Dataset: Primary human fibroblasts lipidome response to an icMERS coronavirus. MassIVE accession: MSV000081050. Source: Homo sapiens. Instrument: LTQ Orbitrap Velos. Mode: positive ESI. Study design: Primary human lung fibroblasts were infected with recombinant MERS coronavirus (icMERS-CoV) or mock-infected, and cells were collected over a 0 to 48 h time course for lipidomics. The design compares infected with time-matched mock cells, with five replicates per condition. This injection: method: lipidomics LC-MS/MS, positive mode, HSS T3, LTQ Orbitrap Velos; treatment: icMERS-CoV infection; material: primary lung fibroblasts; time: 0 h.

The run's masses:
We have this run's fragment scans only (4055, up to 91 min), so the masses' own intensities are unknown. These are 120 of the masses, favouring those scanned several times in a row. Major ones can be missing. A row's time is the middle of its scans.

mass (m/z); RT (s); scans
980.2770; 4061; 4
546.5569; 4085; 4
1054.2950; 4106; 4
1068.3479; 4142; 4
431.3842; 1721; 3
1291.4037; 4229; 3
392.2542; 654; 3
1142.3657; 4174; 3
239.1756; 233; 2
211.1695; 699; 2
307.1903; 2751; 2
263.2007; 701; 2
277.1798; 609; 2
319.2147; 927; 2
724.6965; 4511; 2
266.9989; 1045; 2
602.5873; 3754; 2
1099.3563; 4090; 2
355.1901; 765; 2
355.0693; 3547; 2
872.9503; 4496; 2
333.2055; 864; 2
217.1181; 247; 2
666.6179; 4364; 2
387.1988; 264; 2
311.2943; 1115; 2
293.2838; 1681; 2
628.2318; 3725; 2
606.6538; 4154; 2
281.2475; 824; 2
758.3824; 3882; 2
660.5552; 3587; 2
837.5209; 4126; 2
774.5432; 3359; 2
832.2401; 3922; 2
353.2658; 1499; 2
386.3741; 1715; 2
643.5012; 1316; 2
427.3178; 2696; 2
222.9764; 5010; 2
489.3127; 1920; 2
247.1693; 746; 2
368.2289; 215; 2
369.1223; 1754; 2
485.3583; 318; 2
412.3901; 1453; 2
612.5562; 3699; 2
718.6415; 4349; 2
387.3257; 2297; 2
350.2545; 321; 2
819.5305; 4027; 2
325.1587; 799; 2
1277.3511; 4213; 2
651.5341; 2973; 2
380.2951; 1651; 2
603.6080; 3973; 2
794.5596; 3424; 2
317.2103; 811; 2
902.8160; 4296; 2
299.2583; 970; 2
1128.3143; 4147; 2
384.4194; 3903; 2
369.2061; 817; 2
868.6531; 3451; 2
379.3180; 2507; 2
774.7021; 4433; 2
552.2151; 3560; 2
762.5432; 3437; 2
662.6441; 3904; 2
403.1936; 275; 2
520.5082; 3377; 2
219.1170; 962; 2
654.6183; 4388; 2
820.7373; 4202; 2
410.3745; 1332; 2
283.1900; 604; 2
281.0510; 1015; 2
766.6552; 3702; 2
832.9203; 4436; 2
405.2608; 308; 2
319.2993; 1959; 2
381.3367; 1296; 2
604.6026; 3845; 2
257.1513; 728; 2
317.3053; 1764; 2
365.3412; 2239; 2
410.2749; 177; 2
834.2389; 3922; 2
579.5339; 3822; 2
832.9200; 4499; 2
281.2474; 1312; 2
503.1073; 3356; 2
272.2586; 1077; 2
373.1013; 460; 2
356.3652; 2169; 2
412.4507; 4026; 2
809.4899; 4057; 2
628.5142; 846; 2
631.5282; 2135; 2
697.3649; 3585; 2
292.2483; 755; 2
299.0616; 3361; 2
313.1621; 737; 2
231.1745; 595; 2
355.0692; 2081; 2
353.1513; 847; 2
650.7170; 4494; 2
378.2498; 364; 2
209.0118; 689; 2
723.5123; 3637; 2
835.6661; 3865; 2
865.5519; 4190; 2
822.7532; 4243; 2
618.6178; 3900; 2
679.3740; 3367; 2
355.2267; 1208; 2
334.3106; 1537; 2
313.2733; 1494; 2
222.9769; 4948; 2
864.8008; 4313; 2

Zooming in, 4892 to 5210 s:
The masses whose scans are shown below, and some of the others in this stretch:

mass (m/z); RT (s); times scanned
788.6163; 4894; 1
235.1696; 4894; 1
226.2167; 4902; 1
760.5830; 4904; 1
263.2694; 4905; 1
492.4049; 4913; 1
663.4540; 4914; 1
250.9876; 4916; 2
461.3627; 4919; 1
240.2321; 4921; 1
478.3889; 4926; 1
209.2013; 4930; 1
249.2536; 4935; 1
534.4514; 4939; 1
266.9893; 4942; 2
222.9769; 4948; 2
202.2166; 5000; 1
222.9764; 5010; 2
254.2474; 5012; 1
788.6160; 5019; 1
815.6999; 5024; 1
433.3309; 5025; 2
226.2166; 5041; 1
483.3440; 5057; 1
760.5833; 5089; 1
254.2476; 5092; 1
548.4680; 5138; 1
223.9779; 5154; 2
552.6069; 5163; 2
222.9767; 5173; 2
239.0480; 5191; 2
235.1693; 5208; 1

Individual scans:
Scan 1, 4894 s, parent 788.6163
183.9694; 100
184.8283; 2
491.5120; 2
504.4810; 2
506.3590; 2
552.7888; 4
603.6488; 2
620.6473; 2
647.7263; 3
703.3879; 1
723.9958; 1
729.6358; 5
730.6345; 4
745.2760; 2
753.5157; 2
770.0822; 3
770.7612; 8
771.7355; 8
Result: Best ion formula, uncertain: C44H87NO8P+. A better scan would help confirm this. Much of the strong signal is not assigned to this ion.

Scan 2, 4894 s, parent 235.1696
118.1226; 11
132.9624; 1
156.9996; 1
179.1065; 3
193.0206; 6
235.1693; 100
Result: Best ion formula, uncertain: C15H23O2+. A better scan would help confirm this.

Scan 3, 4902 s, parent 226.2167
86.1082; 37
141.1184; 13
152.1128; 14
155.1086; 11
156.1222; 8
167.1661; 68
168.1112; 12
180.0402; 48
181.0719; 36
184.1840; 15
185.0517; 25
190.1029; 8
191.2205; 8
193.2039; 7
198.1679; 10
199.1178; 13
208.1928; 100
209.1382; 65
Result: Ion formula C14H28NO+; adduct and structure open. A better scan would help confirm this. Much of the strong signal is not assigned to this ion.

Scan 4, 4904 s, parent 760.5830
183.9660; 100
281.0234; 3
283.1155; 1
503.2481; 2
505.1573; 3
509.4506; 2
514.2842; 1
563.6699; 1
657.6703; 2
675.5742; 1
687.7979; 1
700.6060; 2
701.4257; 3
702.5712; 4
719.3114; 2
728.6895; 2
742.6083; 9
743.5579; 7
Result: Best ion formula, uncertain: C42H83NO8P+. A better scan would help confirm this.

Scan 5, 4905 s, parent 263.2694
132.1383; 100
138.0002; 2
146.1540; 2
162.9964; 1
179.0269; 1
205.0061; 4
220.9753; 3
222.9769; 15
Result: Best ion formula, uncertain: C14H35N2O2+.
Peak formulas, by exact mass:
  132.1383: C7H18NO+ loss of C7H17NO

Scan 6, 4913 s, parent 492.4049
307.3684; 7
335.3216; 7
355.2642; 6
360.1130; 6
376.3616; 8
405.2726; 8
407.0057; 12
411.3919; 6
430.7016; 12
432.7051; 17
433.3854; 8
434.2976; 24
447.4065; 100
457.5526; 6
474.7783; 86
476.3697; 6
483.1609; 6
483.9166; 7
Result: Best ion formula, uncertain: C30H54NO4+.

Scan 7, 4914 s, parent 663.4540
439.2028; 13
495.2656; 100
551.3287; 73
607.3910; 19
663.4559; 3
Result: Likely Tris(2,4-di-tert-butylphenyl)phosphate, CC(C)(C)c1ccc(OP(=O)(Oc2ccc(C(C)(C)C)cc2C(C)(C)C)Oc2ccc(C(C)(C)C)cc2C(C)(C)C)c(C(C)(C)C)c1 (C42H63O4P, [M+H]+).
Ranked candidates for C42H63O4P [M+H]+:
  80% Tris(2,4-di-tert-butylphenyl)phosphate, CC(C)(C)c1ccc(OP(=O)(Oc2ccc(C(C)(C)C)cc2C(C)(C)C)Oc2ccc(C(C)(C)C)cc2C(C)(C)C)c(C(C)(C)C)c1
  4% tris(3,5-ditert-butylphenyl) phosphate, CC(C)(C)c1cc(OP(=O)(Oc2cc(C(C)(C)C)cc(C(C)(C)C)c2)Oc2cc(C(C)(C)C)cc(C(C)(C)C)c2)cc(C(C)(C)C)c1
  16% none of these
Peak formulas, by exact mass:
  439.2028: C26H32O4P+
  495.2656: C30H40O4P+ loss of C12H24
  551.3287: C34H48O4P+ loss of C8H16
  607.3910: C38H56O4P+ loss of C4H8
  663.4559: C42H64O4P+ (precursor)

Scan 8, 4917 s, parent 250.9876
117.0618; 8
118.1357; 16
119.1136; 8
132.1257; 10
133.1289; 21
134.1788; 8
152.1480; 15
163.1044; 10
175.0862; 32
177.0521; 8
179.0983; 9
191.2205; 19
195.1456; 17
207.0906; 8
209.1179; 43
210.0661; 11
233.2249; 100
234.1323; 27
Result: Reads as inorganic or metal-containing ion. A better scan would help confirm this.

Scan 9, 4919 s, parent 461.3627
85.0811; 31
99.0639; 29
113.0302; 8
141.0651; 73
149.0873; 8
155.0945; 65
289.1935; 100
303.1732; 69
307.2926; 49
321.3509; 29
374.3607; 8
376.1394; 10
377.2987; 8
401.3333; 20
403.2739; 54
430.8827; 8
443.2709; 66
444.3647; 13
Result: Best ion formula, uncertain: C29H49O4+. A better scan would help confirm this. Much of the strong signal is not assigned to this ion.

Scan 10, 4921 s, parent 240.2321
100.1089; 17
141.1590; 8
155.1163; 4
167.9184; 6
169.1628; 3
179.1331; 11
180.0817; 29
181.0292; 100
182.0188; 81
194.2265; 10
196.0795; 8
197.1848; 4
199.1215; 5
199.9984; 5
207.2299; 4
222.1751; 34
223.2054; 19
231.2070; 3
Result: Best ion formula, uncertain: C15H30NO+. Much of the strong signal is not assigned to this ion.

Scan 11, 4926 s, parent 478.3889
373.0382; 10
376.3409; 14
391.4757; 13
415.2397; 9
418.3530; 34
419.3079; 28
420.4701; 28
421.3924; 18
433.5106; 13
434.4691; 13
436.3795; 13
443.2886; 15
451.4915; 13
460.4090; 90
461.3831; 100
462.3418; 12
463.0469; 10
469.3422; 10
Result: Best ion formula, uncertain: C29H52NO4+.

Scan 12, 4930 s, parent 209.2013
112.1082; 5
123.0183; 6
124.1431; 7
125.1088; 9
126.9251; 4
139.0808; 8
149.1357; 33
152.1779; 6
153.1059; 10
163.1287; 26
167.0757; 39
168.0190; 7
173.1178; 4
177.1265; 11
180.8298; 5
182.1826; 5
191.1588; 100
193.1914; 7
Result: Ion formula C13H25N2+; adduct and structure open. A better scan would help confirm this. Much of the strong signal is not assigned to this ion.

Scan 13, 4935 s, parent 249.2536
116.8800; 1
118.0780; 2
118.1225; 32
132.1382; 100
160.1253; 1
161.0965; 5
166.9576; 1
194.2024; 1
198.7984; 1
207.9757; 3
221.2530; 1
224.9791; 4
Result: Small ions: 132.1382 C7H18NO+, 118.1225 C6H16NO+.

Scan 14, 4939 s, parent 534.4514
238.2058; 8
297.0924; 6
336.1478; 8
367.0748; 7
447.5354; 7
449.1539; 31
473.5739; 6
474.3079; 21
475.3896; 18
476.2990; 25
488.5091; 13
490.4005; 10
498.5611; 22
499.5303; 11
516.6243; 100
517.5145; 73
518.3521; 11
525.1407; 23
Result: Best ion formula, uncertain: C33H60NO4+. A better scan would help confirm this.

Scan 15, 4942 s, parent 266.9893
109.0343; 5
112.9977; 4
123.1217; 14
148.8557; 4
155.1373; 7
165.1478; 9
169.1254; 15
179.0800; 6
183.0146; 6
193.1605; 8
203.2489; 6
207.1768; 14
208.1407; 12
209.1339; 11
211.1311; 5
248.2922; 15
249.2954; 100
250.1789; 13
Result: Reads as inorganic or metal-containing ion. A better scan would help confirm this.

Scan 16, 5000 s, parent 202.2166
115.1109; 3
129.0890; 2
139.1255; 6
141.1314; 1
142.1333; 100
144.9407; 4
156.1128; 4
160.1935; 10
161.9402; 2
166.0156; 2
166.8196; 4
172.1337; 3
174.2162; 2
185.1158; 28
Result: Best ion formula, uncertain: C12H28NO+. Much of the strong signal is not assigned to this ion.

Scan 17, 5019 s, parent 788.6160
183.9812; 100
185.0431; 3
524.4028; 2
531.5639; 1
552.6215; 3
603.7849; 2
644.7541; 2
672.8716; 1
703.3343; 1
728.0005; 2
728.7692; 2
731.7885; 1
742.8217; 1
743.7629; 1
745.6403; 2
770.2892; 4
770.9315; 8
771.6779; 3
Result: Best ion formula, uncertain: C44H87NO8P+.

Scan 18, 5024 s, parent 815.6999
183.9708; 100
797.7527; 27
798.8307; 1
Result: Best ion formula, uncertain: C47H96N2O6P+. Much of the strong signal is not assigned to this ion.

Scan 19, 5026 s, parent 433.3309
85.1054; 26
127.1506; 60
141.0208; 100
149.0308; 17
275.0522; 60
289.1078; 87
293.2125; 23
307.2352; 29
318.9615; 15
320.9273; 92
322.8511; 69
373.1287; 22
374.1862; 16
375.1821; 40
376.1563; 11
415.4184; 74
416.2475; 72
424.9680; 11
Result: Best ion formula, uncertain: C27H45O4+. Much of the strong signal is not assigned to this ion.

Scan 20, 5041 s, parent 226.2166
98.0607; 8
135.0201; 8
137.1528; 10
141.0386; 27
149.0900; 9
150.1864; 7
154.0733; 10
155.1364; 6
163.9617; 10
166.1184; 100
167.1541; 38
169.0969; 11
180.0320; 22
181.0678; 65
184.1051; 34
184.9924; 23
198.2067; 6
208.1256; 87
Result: Best ion formula, uncertain: C14H28NO+. A better scan would help confirm this. Much of the strong signal is not assigned to this ion.

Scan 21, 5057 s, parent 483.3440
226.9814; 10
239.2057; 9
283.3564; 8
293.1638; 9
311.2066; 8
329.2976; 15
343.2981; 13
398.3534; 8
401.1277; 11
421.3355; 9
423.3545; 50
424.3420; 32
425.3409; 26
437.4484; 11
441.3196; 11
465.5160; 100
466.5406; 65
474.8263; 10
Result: Ion formula C29H48NaO4+; adduct and structure open. This ion alone may not settle the call.

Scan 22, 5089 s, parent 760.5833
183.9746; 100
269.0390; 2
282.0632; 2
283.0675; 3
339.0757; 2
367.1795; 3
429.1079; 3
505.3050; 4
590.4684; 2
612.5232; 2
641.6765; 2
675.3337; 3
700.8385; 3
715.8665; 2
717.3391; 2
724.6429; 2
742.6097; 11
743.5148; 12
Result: Best ion formula, uncertain: C42H83NO8P+. A better scan would help confirm this. Much of the strong signal is not assigned to this ion.

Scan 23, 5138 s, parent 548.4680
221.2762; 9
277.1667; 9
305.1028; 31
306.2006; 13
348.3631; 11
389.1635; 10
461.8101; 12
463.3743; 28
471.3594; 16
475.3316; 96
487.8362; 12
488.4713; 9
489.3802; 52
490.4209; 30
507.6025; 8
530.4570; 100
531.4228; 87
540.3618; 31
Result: Best ion formula, uncertain: C34H62NO4+.

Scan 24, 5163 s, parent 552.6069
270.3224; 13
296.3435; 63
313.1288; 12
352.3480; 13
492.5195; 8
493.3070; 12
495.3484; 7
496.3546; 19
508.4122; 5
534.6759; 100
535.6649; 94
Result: Reads as inorganic or metal-containing ion.

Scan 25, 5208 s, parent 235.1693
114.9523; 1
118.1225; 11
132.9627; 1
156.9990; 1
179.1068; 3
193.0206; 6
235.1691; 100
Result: Precursor loses C4H8 to 179.1068.

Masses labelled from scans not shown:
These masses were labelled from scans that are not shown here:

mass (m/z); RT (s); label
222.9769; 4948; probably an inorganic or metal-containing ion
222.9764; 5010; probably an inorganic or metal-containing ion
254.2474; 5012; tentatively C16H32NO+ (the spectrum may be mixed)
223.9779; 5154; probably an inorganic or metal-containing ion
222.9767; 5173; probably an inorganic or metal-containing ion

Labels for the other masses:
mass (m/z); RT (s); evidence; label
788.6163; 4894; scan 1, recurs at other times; tentatively C44H87NO8P+ (the spectrum may be mixed) (perhaps background, or a peak's tail)
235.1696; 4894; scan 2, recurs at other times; tentatively C15H23O2+ (perhaps background, or a peak's tail)
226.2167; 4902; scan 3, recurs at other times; probably C14H28NO+ (the spectrum may be mixed) (perhaps background, or a peak's tail)
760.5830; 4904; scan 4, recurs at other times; tentatively C42H83NO8P+ (perhaps background, or a peak's tail)
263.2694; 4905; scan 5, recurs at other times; tentatively C14H35N2O2+ (perhaps background, or a peak's tail)
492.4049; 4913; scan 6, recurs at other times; tentatively C30H54NO4+ (perhaps background, or a peak's tail)
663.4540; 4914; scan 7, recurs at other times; likely Tris(2,4-di-tert-butylphenyl)phosphate, C42H63O4P [M+H]+, usually a lab contaminant (perhaps background, or a peak's tail)
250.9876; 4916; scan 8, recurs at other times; probably an inorganic or metal-containing ion (perhaps background, or a peak's tail)
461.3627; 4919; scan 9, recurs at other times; tentatively C29H49O4+ (the spectrum may be mixed) (perhaps background, or a peak's tail)
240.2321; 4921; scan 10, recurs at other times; tentatively C15H30NO+ (the spectrum may be mixed) (perhaps background, or a peak's tail)
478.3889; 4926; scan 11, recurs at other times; tentatively C29H52NO4+ (perhaps background, or a peak's tail)
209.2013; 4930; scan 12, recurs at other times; probably C13H25N2+ (the spectrum may be mixed) (perhaps background, or a peak's tail)
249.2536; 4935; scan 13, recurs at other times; not assigned (perhaps background, or a peak's tail)
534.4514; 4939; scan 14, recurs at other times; tentatively C33H60NO4+ (perhaps background, or a peak's tail)
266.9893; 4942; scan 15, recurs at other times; probably an inorganic or metal-containing ion (perhaps background, or a peak's tail)
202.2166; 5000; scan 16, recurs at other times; tentatively C12H28NO+ (the spectrum may be mixed) (perhaps background, or a peak's tail)
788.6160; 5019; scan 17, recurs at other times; tentatively C44H87NO8P+ (perhaps background, or a peak's tail)
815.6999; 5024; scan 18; tentatively C47H96N2O6P+ (the spectrum may be mixed)
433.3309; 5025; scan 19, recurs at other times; tentatively C27H45O4+ (the spectrum may be mixed) (perhaps background, or a peak's tail)
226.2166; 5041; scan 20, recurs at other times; tentatively C14H28NO+ (the spectrum may be mixed) (perhaps background, or a peak's tail)
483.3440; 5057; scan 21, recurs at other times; probably C29H48NaO4+ (perhaps background, or a peak's tail)
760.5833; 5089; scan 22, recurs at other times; tentatively C42H83NO8P+ (the spectrum may be mixed) (perhaps background, or a peak's tail)
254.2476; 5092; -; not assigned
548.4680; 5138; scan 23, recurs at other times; tentatively C34H62NO4+ (perhaps background, or a peak's tail)
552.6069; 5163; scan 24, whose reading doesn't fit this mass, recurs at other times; not assigned (perhaps background, or a peak's tail)
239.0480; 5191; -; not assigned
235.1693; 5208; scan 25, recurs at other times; not assigned (perhaps background, or a peak's tail)